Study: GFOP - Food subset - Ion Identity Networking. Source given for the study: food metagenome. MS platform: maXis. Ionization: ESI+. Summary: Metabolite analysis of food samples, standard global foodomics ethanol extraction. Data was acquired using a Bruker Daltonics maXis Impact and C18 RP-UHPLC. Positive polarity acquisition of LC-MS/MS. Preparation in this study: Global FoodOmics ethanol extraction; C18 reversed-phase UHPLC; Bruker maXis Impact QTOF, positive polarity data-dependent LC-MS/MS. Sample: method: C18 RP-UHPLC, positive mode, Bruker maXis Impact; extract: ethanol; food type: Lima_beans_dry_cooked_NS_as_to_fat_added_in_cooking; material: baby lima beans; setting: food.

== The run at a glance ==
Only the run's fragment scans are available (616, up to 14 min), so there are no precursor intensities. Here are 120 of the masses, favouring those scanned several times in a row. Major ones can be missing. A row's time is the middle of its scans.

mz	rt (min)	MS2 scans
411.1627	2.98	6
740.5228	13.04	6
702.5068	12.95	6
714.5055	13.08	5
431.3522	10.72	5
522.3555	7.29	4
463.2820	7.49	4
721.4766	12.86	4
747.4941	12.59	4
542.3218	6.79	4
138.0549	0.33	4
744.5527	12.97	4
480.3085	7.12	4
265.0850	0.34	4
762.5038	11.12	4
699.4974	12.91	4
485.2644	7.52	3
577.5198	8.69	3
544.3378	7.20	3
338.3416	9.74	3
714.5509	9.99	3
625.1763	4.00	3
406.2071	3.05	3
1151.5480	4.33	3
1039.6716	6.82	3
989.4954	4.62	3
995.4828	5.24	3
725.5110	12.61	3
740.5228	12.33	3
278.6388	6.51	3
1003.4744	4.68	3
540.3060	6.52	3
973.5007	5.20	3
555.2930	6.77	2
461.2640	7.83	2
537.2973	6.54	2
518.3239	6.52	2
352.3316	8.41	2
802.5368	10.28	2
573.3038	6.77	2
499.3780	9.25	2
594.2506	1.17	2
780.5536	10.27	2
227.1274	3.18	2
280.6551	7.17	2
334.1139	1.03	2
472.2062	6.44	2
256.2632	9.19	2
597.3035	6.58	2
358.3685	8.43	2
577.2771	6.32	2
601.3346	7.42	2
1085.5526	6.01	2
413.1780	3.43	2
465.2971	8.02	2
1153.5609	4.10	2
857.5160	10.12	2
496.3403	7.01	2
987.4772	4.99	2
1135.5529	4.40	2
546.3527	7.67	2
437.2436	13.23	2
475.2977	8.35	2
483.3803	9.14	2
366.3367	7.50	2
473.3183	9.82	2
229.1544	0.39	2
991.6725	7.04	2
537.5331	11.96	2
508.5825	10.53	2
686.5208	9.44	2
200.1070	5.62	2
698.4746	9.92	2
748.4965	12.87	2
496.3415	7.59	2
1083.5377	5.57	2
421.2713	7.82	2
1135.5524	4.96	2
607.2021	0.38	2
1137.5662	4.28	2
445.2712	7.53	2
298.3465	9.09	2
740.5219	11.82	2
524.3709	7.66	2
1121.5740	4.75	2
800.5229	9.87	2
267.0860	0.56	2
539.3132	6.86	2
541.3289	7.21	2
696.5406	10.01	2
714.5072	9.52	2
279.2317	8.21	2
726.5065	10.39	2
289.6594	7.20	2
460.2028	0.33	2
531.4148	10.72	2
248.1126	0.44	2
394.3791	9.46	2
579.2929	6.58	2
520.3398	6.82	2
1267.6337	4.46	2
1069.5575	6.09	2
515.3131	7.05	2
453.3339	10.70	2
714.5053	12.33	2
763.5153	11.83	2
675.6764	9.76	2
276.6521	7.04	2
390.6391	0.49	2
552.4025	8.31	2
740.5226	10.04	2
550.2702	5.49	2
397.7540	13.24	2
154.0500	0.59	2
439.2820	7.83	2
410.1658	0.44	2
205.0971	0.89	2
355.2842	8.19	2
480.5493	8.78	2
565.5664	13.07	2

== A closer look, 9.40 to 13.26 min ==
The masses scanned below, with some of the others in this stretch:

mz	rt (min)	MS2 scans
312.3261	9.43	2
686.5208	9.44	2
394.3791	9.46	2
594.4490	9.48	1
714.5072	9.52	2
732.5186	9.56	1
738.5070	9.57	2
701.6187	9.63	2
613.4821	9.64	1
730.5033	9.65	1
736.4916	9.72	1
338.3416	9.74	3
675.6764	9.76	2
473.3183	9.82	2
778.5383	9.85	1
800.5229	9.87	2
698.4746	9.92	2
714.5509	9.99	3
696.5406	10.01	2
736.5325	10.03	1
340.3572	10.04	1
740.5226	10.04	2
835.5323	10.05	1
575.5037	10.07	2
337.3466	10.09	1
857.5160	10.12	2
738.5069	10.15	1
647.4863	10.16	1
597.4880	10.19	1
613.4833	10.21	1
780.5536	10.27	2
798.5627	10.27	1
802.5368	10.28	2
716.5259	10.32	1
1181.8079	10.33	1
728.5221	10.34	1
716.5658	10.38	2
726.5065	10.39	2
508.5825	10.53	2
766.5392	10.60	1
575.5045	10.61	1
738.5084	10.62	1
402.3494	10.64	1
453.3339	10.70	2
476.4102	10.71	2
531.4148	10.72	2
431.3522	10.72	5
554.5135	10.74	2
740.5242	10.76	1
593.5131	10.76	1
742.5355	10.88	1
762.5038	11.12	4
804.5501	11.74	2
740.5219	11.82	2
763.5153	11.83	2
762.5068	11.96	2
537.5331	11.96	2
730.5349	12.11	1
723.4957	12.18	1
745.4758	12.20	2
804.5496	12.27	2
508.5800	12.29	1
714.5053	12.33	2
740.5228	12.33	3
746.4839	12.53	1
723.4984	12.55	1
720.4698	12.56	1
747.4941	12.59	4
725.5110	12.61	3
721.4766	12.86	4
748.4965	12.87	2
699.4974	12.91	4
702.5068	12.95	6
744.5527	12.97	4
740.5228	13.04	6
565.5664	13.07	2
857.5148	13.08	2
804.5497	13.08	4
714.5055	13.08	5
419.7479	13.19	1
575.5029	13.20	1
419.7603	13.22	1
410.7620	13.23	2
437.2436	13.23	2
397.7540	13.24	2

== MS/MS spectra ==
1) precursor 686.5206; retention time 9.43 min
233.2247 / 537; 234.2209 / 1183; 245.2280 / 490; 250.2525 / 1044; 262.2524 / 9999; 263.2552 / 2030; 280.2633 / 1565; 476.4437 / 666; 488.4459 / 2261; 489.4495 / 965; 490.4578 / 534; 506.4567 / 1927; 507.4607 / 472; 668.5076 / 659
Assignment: A weak lead: HexCer 32:2;O3, C38H71NO9, [M+H]+.
Peak formulas, by exact mass: 506.4567 C32H60NO3+; 488.4459 C32H58NO2+; 280.2633 C18H34NO+; 262.2524 C18H32N+; 250.2525 C17H32N+

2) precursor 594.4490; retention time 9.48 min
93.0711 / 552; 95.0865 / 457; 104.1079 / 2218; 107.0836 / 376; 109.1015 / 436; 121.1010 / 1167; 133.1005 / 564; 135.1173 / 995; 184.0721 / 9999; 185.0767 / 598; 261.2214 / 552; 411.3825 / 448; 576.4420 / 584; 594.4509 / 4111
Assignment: LPC 23:0, C31H64NO7P, [M+H]+; lysophosphatidylcholine by its class-specific fragments. Branching and the place of the chain on the backbone are not determined.
Peak formulas, by exact mass: 594.4509 C31H65NO7P+ (precursor); 411.3825 C26H51O3+; 261.2214 C18H29O+; 135.1173 C10H15+; 133.1005 C10H13+; 121.1010 C9H13+; 109.1015 C8H13+; 104.1079 C5H14NO+; 95.0865 C7H11+

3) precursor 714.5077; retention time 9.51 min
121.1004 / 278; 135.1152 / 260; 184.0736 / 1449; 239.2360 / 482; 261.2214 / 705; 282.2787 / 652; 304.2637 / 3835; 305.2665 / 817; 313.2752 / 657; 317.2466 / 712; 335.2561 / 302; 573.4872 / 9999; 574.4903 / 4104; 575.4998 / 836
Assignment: Ion formula C39H73NO8P+; adduct and structure open.
Peak formulas, by exact mass: 573.4872 C37H65O4+; 313.2752 C19H37O3+; 304.2637 C20H34NO+; 282.2787 C18H36NO+; 261.2214 C18H29O+; 184.0736 C5H15NO4P+

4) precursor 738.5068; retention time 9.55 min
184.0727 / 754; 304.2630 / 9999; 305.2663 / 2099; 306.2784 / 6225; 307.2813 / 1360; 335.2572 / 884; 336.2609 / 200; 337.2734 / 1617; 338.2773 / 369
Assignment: Tentatively CCC=CCC=CCC=CCCCCCCCC(=O)OCC(O)COP(=O)(O)OCCNC(=O)CCCCCCCC=CCC=CCCCCC or a related isomer (C41H72NO8P, [M+H]+).
Peak formulas, by exact mass: 337.2734 C21H37O3+; 335.2572 C21H35O3+; 306.2784 C20H36NO+; 304.2630 C20H34NO+; 184.0727 C5H15NO4P+

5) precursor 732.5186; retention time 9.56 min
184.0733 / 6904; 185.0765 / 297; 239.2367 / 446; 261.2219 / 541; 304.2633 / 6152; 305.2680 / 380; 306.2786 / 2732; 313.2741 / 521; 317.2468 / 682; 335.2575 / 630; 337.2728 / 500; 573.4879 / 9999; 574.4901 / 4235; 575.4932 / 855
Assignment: Ion formula probably C39H75NO9P+.
Peak formulas, by exact mass: 573.4879 C37H65O4+; 337.2728 C21H37O3+; 335.2575 C21H35O3+; 317.2468 C21H33O2+; 313.2741 C19H37O3+; 306.2786 C20H36NO+; 304.2633 C20H34NO+; 261.2219 C18H29O+; 239.2367 C16H31O+; 184.0733 C5H15NO4P+

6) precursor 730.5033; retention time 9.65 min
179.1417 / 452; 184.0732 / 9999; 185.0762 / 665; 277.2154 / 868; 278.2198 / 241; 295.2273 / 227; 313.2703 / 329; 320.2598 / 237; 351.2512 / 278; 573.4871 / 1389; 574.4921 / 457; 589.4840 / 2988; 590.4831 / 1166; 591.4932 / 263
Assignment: Ion formula C39H73NO9P+; adduct and structure open.
Peak formulas, by exact mass: 590.4831 C37H67O3P+•; 589.4840 C37H65O5+; 573.4871 C37H65O4+; 277.2154 C18H29O2+; 184.0732 C5H15NO4P+

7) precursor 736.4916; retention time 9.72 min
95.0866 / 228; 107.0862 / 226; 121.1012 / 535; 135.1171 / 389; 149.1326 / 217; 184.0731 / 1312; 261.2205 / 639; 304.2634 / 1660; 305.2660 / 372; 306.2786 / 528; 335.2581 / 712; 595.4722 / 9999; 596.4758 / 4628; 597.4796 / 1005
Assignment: Ion formula C41H71NO8P+; adduct and structure open. Class: Glycerophospholipids.
Peak formulas, by exact mass: 595.4722 C39H63O4+; 335.2581 C21H35O3+; 306.2786 C20H36NO+; 304.2634 C20H34NO+; 184.0731 C5H15NO4P+; 121.1012 C9H13+

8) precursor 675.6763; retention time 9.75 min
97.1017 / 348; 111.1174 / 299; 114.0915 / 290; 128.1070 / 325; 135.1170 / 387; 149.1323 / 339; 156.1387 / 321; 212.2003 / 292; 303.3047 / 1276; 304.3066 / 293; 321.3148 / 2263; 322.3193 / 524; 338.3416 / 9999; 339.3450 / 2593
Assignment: Ion formula C44H87N2O2+; adduct and structure open.
Peak formulas, by exact mass: 338.3416 C22H44NO+; 321.3148 C22H41O+; 303.3047 C22H39+

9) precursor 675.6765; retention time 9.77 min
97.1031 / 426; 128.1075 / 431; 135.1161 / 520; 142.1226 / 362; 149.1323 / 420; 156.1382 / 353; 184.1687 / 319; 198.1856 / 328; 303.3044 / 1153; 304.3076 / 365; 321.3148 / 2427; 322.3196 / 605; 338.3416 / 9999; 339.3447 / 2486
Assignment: Ion formula C44H87N2O2+; adduct and structure open. Class: Fatty Acyls.
Peak formulas, by exact mass: 338.3416 C22H44NO+; 321.3148 C22H41O+; 303.3044 C22H39+; 149.1323 C11H17+; 135.1161 C10H15+; 128.1075 C7H14NO+

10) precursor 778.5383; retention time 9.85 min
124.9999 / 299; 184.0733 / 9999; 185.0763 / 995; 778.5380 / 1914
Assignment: Level 3: PC 36:6 | C44H76NO8P | [M+H]+. Sum composition; the individual chains are not resolved.
Peak formulas, by exact mass: 778.5380 C44H77NO8P+ (precursor); 184.0733 C5H15NO4P+

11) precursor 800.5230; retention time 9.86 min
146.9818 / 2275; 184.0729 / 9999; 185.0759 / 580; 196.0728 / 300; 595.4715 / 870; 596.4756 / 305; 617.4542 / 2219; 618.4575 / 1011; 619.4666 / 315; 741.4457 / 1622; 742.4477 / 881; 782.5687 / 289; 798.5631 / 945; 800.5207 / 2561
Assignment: Comes out with scan 10, and the two masses fit one molecule, C44H76NO8P, as [M+H]+ there and [M+Na]+ here. So this ion is probably C44H76NNaO8P+.
Peak formulas, by exact mass: 800.5207 C44H76NNaO8P+ (precursor); 741.4457 C41H67NaO8P+ (loss of C3H9N); 146.9818 C2H5NaO4P+

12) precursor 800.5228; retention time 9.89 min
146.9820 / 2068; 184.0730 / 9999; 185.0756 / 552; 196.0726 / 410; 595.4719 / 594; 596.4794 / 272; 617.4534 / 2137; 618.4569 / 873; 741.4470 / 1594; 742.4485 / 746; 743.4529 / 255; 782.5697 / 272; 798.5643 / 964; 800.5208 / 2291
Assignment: Appears at about the same time as scan 10, and the two masses fit one molecule, C44H76NO8P, as [M+H]+ there and [M+Na]+ here. That would make the ion C44H76NNaO8P+.
Peak formulas, by exact mass: 800.5208 C44H76NNaO8P+ (precursor); 741.4470 C41H67NaO8P+ (loss of C3H9N); 146.9820 C2H5NaO4P+

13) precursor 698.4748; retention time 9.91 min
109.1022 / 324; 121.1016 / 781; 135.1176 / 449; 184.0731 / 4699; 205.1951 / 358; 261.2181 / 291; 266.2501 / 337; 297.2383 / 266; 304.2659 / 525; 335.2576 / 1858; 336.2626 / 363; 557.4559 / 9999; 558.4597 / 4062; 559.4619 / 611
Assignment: Ion formula C38H69NO8P+; adduct and structure open. Class: Glycerophospholipids.
Peak formulas, by exact mass: 557.4559 C36H61O4+; 335.2576 C21H35O3+; 184.0731 C5H15NO4P+; 135.1176 C10H15+; 121.1016 C9H13+

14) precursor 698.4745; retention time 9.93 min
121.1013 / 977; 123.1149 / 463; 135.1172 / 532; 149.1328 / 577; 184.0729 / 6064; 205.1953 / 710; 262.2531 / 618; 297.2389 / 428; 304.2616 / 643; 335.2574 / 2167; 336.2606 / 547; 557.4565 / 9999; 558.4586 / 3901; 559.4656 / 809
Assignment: Ion formula C38H69NO8P+; adduct and structure open.
Peak formulas, by exact mass: 557.4565 C36H61O4+; 335.2574 C21H35O3+; 262.2531 C18H32N+; 205.1953 C15H25+; 184.0729 C5H15NO4P+; 149.1328 C11H17+; 135.1172 C10H15+; 121.1013 C9H13+

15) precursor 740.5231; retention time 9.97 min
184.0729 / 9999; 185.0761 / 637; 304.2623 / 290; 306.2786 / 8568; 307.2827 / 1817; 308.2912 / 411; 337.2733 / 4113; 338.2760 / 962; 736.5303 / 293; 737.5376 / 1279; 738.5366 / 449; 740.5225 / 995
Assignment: Ion formula C41H75NO8P+; adduct and structure open. Class: Glycerophospholipids.
Peak formulas, by exact mass: 740.5225 C41H75NO8P+ (precursor); 337.2733 C21H37O3+; 306.2786 C20H36NO+; 184.0729 C5H15NO4P+

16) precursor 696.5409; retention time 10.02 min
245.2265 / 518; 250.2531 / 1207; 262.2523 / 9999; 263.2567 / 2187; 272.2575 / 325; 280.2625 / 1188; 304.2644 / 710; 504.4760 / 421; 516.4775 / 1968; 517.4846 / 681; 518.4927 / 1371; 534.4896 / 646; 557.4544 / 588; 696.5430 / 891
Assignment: Likely formula C40H73NO8 ([M+H]+, ion C40H74NO8+).
Peak formulas, by exact mass: 696.5430 C40H74NO8+ (precursor); 534.4896 C34H64NO3+; 518.4927 C34H64NO2+; 517.4846 C31H65O5+; 516.4775 C34H62NO2+; 304.2644 C20H34NO+; 262.2523 C18H32N+; 250.2531 C17H32N+; 245.2265 C18H29+

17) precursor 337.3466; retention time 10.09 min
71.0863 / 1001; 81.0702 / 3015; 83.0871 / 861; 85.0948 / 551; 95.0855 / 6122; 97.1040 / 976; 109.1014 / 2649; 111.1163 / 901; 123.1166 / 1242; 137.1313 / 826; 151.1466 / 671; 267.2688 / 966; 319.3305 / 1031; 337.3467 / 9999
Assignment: Ion formula probably C23H45O+.
Peak formulas, by exact mass: 337.3467 C23H45O+ (precursor); 267.2688 C18H35O+ (loss of C5H10); 123.1166 C9H15+; 111.1163 C8H15+; 109.1014 C8H13+; 95.0855 C7H11+; 81.0702 C6H9+; 71.0863 C5H11+

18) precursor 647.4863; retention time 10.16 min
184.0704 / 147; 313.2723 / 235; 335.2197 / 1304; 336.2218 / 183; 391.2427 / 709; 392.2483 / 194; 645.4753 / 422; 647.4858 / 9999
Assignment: Ion formula probably C37H68NaO7+. This scan alone may not settle the call.

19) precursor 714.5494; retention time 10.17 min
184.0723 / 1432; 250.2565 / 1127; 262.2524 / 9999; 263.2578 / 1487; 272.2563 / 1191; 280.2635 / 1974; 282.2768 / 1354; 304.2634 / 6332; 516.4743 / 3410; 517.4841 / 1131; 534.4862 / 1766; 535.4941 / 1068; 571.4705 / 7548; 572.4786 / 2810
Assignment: A weak lead: HexCer 34:2;O3, C40H75NO9, [M+H]+.
Peak formulas, by exact mass: 572.4786 C37H64O4+•; 571.4705 C37H63O4+; 517.4841 C31H65O5+; 304.2634 C20H34NO+; 280.2635 C18H34NO+; 262.2524 C18H32N+

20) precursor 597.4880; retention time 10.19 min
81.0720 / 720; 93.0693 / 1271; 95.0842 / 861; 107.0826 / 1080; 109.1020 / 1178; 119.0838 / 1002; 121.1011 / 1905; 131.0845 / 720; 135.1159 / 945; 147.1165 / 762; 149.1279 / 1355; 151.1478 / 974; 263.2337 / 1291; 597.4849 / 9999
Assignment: Ion formula probably C37H66NaO4+. Another ion of the same compound would help confirm this.
Peak formulas, by exact mass: 597.4849 C37H66NaO4+ (precursor); 151.1478 C11H19+; 147.1165 C11H15+; 121.1011 C9H13+; 109.1020 C8H13+; 93.0693 C7H9+

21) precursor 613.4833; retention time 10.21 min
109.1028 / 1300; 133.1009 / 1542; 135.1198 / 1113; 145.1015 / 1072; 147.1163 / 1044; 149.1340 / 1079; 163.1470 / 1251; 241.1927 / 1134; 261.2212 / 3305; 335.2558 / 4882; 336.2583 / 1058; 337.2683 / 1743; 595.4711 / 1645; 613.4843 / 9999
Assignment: Ion formula C39H65O5+; adduct and structure open. This scan alone may not settle the call.

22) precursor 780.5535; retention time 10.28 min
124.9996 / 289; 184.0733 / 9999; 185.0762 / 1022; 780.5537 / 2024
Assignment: Fragments are those of a phosphatidylcholine. Mass fits PC 36:5, C44H78NO8P, as [M+H]+.
Peak formulas, by exact mass: 780.5537 C44H79NO8P+ (precursor); 184.0733 C5H15NO4P+

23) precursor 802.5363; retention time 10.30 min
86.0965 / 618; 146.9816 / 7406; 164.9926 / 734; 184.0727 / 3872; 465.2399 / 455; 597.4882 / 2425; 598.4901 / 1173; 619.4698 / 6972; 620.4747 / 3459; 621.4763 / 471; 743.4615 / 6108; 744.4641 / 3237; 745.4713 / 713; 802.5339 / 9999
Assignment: Appears at about the same time as scan 22, and the two masses fit one molecule, C44H78NO8P, as [M+H]+ there and [M+Na]+ here. The ion is then C44H78NNaO8P+.
Peak formulas, by exact mass: 802.5339 C44H78NNaO8P+ (precursor); 743.4615 C41H69NaO8P+ (loss of C3H9N); 164.9926 C2H7NaO5P+; 146.9816 C2H5NaO4P+; 86.0965 C5H12N+

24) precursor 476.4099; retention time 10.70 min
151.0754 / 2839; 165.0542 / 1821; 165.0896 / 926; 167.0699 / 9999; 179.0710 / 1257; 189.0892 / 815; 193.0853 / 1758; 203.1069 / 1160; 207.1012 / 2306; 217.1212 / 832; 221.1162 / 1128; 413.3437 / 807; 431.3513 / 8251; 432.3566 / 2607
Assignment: Candidate ion formulas, none certain: C30H54NO3+, score 0.85. Top candidate: [M+H]+ of C30H53NO3. Assuming C30H54NO3+: assigned product ions: 431.3513 C28H47O3+, 207.1012 C12H15O3+, 203.1069 C13H15O2+, 193.0853 C11H13O3+, 179.0710 C10H11O3+, 167.0699 C9H11O3+, 165.0542 C9H9O3+, 151.0754 C9H11O2+. Neutral losses: C2H7N to 431.3513.

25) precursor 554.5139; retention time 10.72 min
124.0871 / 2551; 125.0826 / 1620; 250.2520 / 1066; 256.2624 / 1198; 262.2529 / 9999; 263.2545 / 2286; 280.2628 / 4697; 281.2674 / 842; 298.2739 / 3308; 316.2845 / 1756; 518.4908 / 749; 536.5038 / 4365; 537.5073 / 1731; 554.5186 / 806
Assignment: A weak lead: Cer 34:1;O3, C34H67NO4, [M+H]+.
Peak formulas, by exact mass: 554.5186 C34H68NO4+ (precursor); 536.5038 C34H66NO3+ (loss of H2O); 316.2845 C18H38NO3+; 298.2739 C18H36NO2+; 280.2628 C18H34NO+; 262.2529 C18H32N+

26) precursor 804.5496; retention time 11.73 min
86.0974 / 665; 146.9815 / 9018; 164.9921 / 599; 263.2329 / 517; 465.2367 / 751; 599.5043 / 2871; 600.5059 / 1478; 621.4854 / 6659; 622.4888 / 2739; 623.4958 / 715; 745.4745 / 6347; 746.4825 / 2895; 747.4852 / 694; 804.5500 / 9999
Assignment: Likely formula C44H80NO8P ([M+Na]+, ion C44H80NNaO8P+).
Peak formulas, by exact mass: 804.5500 C44H80NNaO8P+ (precursor); 599.5043 C39H67O4+; 465.2367 C23H39NaO6P+; 164.9921 C2H7NaO5P+; 146.9815 C2H5NaO4P+; 86.0974 C5H12N+

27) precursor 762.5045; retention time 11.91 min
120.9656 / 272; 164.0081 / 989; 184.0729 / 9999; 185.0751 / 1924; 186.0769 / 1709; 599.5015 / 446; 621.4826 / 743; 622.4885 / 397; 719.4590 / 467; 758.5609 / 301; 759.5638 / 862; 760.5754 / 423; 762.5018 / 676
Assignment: Ion formula probably C41H74NNaO8P+. Class: Glycerophospholipids.
Peak formulas, by exact mass: 762.5018 C41H74NNaO8P+ (precursor); 599.5015 C37H68NaO4+; 164.0081 C2H8NNaO4P+

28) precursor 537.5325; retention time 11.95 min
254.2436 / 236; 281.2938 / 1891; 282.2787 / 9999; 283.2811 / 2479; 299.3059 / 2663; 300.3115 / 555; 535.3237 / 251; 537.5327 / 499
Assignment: Tentatively N-[2-(hexadecanoylamino)ethyl]hexadecanamide, CCCCCCCCCCCCCCCC(=O)NCCNC(=O)CCCCCCCCCCCCCCC or a related isomer (C34H68N2O2, [M+H]+).
Peak formulas, by exact mass: 537.5327 C34H69N2O2+ (precursor); 299.3059 C18H39N2O+; 282.2787 C18H36NO+

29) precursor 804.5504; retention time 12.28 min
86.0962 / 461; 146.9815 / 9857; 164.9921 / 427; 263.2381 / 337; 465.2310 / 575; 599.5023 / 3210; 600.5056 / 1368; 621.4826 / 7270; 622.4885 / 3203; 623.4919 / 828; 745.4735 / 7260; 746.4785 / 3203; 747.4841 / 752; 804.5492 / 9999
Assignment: Likely formula C44H80NO8P ([M+Na]+, ion C44H80NNaO8P+).

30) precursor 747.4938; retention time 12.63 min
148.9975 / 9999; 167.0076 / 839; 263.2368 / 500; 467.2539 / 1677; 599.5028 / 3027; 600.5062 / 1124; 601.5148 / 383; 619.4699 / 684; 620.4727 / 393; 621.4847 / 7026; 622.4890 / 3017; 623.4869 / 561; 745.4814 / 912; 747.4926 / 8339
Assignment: Tentatively CCCCCC=CCC=CCCCCCCCC(=O)OCC(COP(=O)(O)OCC)OC(=O)CCCCCCCC=CCC=CCCCCC or a related isomer (C41H73O8P, [M+Na]+).
Peak formulas, by exact mass: 747.4926 C41H73NaO8P+ (precursor); 467.2539 C23H41NaO6P+; 263.2368 C18H31O+; 167.0076 C2H9NaO5P+; 148.9975 C2H7NaO4P+

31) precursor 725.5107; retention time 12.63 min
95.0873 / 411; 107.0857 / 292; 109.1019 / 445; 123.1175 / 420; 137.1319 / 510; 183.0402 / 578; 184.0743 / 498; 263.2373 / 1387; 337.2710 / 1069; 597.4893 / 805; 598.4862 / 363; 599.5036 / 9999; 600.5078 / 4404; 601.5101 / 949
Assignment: Elutes with scan 30, and the two masses fit one molecule, C41H73O8P, as [M+Na]+ there and [M+H]+ here. The ion is then C41H74O8P+.
Peak formulas, by exact mass: 599.5036 C39H67O4+; 597.4893 C39H65O4+; 263.2373 C18H31O+; 137.1319 C10H17+; 123.1175 C9H15+; 109.1019 C8H13+

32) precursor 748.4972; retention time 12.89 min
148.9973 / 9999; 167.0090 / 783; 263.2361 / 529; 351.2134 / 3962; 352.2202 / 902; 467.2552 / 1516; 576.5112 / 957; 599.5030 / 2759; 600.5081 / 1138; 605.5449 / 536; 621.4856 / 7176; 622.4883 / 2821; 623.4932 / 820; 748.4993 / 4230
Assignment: Tentatively CCCCCC=CCC=CCCCCCCCC(=O)OCC(COP(=O)(O)OCC)OC(=O)CCCCCCCC=CCC=CCCCCC or a related isomer (C41H73O8P, [M+Na]+). What was isolated is the M+1 isotope of that ion.

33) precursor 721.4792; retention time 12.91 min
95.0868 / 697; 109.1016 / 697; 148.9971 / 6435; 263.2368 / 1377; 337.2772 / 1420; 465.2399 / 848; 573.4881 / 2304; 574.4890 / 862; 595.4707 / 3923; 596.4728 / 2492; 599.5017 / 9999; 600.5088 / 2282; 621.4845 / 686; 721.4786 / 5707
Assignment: Likely formula C39H71O8P ([M+Na]+, ion C39H71NaO8P+).
Peak formulas, by exact mass: 721.4786 C39H71NaO8P+ (precursor); 599.5017 C37H68NaO4+; 465.2399 C23H39NaO6P+; 263.2368 C18H31O+; 148.9971 C2H7NaO4P+; 109.1016 C8H13+

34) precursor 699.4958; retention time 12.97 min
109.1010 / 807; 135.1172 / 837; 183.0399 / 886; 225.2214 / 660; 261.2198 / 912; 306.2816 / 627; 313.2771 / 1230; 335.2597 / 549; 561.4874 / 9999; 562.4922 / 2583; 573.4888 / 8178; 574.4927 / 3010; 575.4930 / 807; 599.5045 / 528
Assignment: Comes out with scan 33, and together they fit one molecule, C39H71O8P, as [M+Na]+ there and [M+H]+ here. Tentatively CCC=CCC=CCC=CCCCCCCCC(=O)OC(COC(=O)CCCCCCCCCCCCCCC)COP(=O)(O)OCC or a related isomer (C39H71O8P, [M+H]+).
Peak formulas, by exact mass: 599.5045 C39H67O4+; 573.4888 C37H65O4+; 561.4874 C36H65O4+; 335.2597 C21H35O3+; 225.2214 C15H29O+; 135.1172 C10H15+; 109.1010 C8H13+

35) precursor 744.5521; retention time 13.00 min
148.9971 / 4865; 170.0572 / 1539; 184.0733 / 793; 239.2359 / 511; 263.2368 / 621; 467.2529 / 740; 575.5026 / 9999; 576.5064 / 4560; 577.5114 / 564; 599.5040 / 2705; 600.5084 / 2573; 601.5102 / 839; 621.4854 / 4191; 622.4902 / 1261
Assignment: Likely formula C41H78NO8P ([M+H]+, ion C41H79NO8P+). Class: Glycerophospholipids.
Peak formulas, by exact mass: 621.4854 C34H70O7P+; 599.5040 C39H67O4+; 575.5026 C37H67O4+; 263.2368 C18H31O+; 184.0733 C5H15NO4P+; 170.0572 C4H13NO4P+
Structure candidates for C41H78NO8P [M+H]+, most likely first: CCCCCC=CCC=CCCCCCCCC(=O)OCC(COP(=O)(O)OCCN(C)C)OC(=O)CCCCCCCCCCCCCCC 0.26; CCCCCC=CCC=CCCCCCCCC(=O)OC(COC(=O)CCCCCCCCCCCCCCC)COP(=O)(O)OCCN(C)C 0.20; CCCCC=CCCCCCCCC(=O)OCC(COP(=O)(O)OCCN(C)C)OC(=O)CCCCCCCCCC=CCCCCCCCC 0.04; none of these 0.50

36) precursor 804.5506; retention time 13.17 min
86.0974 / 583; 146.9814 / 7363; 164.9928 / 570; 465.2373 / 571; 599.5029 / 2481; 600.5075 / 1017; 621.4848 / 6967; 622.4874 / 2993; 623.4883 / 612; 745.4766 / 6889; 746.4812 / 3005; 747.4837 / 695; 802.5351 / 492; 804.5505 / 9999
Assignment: Likely formula C44H80NO8P ([M+Na]+, ion C44H80NNaO8P+).
Peak formulas, by exact mass: 804.5505 C44H80NNaO8P+ (precursor); 745.4766 C41H71NaO8P+ (loss of C3H9N); 465.2373 C23H39NaO6P+; 164.9928 C2H7NaO5P+; 146.9814 C2H5NaO4P+; 86.0974 C5H12N+

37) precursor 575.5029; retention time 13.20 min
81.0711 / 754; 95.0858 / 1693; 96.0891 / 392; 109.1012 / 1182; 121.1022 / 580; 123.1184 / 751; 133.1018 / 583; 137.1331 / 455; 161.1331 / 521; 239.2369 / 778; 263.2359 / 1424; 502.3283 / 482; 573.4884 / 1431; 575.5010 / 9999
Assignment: Ion formula probably C37H67O4+.
Peak formulas, by exact mass: 575.5010 C37H67O4+ (precursor); 239.2369 C16H31O+; 161.1331 C12H17+; 137.1331 C10H17+; 133.1018 C10H13+; 121.1022 C9H13+; 109.1012 C8H13+; 95.0858 C7H11+

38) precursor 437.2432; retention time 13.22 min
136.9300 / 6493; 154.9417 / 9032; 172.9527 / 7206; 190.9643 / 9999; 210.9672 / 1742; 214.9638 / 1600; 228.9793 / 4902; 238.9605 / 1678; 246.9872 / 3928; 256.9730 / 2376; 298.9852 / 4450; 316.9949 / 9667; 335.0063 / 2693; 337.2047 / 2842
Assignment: Unknown.

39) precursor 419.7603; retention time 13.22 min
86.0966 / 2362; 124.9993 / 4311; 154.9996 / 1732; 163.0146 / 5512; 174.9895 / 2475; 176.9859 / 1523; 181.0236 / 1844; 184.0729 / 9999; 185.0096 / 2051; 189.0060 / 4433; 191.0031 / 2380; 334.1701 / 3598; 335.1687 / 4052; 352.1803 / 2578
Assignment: Small ions: 86.0966 C5H12N+.

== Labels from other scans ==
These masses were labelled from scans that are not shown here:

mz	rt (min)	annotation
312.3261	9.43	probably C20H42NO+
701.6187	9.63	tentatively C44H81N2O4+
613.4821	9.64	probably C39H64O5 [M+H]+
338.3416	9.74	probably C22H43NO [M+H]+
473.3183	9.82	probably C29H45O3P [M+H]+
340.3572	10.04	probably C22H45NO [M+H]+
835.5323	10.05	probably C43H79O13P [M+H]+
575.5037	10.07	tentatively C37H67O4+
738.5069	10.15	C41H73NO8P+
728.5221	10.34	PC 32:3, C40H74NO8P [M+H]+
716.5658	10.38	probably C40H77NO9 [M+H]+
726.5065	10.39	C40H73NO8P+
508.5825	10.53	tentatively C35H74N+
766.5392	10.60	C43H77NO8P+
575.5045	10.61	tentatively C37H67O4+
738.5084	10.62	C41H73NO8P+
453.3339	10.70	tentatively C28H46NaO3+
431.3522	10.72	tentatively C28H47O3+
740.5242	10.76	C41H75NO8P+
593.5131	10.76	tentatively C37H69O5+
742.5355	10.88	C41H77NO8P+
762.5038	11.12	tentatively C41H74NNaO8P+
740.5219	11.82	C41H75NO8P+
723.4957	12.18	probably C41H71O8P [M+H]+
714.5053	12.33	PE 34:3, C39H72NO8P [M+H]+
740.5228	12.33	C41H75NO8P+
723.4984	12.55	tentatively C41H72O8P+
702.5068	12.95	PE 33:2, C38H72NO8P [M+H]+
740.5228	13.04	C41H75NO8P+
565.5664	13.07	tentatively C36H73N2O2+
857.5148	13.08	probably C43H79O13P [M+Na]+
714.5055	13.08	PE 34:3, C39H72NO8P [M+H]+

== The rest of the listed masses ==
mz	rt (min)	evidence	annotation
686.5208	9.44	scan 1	tentatively HexCer 32:2;O3, C38H71NO9 [M+H]+
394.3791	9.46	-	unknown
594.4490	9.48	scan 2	LPC 23:0, C31H64NO7P [M+H]+
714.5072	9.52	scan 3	C39H73NO8P+
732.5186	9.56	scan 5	tentatively C39H75NO9P+
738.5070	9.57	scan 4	tentatively CCC=CCC=CCC=CCCCCCCCC(=O)OCC(O)COP(=O)(O)OCCNC(=O)CCCCCCCC=CCC=CCCCCC or an isomer, C41H72NO8P [M+H]+
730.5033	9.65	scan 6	C39H73NO9P+
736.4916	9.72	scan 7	C41H71NO8P+
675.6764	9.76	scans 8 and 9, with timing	probably [2M+H]+ of the molecule that gives 338.3416 (C22H43NO)
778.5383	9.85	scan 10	PC 36:6, C44H76NO8P [M+H]+
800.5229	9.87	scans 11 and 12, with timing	probably [M+Na]+ of the molecule that gives 778.5383 (PC 36:6)
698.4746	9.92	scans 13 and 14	C38H69NO8P+
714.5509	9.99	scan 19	tentatively HexCer 34:2;O3, C40H75NO9 [M+H]+
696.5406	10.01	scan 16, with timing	probably [M+H-H2O]+ of the molecule that gives 714.5509 (tentatively HexCer 34:2;O3)
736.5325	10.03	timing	probably [M+Na]+ of the molecule that gives 714.5509 (tentatively HexCer 34:2;O3)
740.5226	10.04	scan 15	C41H75NO8P+
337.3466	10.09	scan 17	tentatively C23H45O+
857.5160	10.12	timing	probably [M+Na]+ of the molecule that gives 835.5323 (C43H79O13P)
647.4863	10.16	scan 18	tentatively C37H68NaO7+
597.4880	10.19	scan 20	tentatively C37H66NaO4+
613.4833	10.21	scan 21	probably C39H65O5+
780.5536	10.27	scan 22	PC 36:5, C44H78NO8P [M+H]+
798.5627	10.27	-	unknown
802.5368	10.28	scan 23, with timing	probably [M+Na]+ of the molecule that gives 780.5536 (PC 36:5)
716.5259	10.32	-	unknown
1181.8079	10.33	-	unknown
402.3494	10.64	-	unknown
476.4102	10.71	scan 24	unknown
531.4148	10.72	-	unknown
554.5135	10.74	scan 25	tentatively Cer 34:1;O3, C34H67NO4 [M+H]+
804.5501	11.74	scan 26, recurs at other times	probably C44H80NO8P [M+Na]+ (perhaps background, or a peak's tail)
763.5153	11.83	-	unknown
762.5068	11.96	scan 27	tentatively C41H74NNaO8P+
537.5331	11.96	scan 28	tentatively N-[2-(hexadecanoylamino)ethyl]hexadecanamide or an isomer, C34H68N2O2 [M+H]+, usually a lab contaminant
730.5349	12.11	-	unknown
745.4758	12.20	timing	probably [M+Na]+ of the molecule that gives 723.4957 (C41H71O8P)
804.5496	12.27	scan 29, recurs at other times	probably C44H80NO8P [M+Na]+ (perhaps background, or a peak's tail)
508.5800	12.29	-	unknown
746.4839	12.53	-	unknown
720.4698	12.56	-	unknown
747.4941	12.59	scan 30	tentatively CCCCCC=CCC=CCCCCCCCC(=O)OCC(COP(=O)(O)OCC)OC(=O)CCCCCCCC=CCC=CCCCCC or an isomer, C41H73O8P [M+Na]+
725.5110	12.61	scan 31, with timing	probably [M+H]+ of the molecule that gives 747.4941 (C41H73O8P)
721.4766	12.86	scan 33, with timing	probably [M+Na]+ of the molecule that gives 699.4974 (C39H71O8P)
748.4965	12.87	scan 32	perhaps an isotope peak of C41H73NaO8P+
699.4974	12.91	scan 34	tentatively CCC=CCC=CCC=CCCCCCCCC(=O)OC(COC(=O)CCCCCCCCCCCCCCC)COP(=O)(O)OCC or an isomer, C39H71O8P [M+H]+
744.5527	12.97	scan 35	probably C41H78NO8P [M+H]+
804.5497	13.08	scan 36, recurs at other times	probably C44H80NO8P [M+Na]+ (perhaps background, or a peak's tail)
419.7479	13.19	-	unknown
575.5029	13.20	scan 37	tentatively C37H67O4+
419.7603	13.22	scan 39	unknown
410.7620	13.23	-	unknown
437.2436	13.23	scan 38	unknown
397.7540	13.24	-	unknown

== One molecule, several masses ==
- At 9.74 min, 2 masses probably come from one molecule, C22H43NO: 338.3416 [M+H]+ and 675.6764 [2M+H]+.
- At 9.85 min, 2 masses probably come from one molecule, PC 36:6 (C44H76NO8P): 778.5383 [M+H]+ and 800.5229 [M+Na]+.
- At 9.99 min, 3 masses probably come from one molecule, tentatively HexCer 34:2;O3 (C40H75NO9): 714.5509 [M+H]+, 736.5325 [M+Na]+ and 696.5406 [M+H-H2O]+.
- At 10.05 min, 2 masses probably come from one molecule, C43H79O13P: 835.5323 [M+H]+ and 857.5160 [M+Na]+.
- At 10.27 min, 2 masses probably come from one molecule, PC 36:5 (C44H78NO8P): 780.5536 [M+H]+ and 802.5368 [M+Na]+.
- At 12.18 min, 2 masses probably come from one molecule, C41H71O8P: 723.4957 [M+H]+ and 745.4758 [M+Na]+.
- At 12.59 min, 2 masses probably come from one molecule, tentatively CCCCCC=CCC=CCCCCCCCC(=O)OCC(COP(=O)(O)OCC)OC(=O)CCCCCCCC=CCC=CCCCCC or an isomer (C41H73O8P): 747.4941 [M+Na]+ and 725.5110 [M+H]+.
- At 12.91 min, 2 masses probably come from one molecule, tentatively CCC=CCC=CCC=CCCCCCCCC(=O)OC(COC(=O)CCCCCCCCCCCCCCC)COP(=O)(O)OCC or an isomer (C39H71O8P): 699.4974 [M+H]+ and 721.4766 [M+Na]+.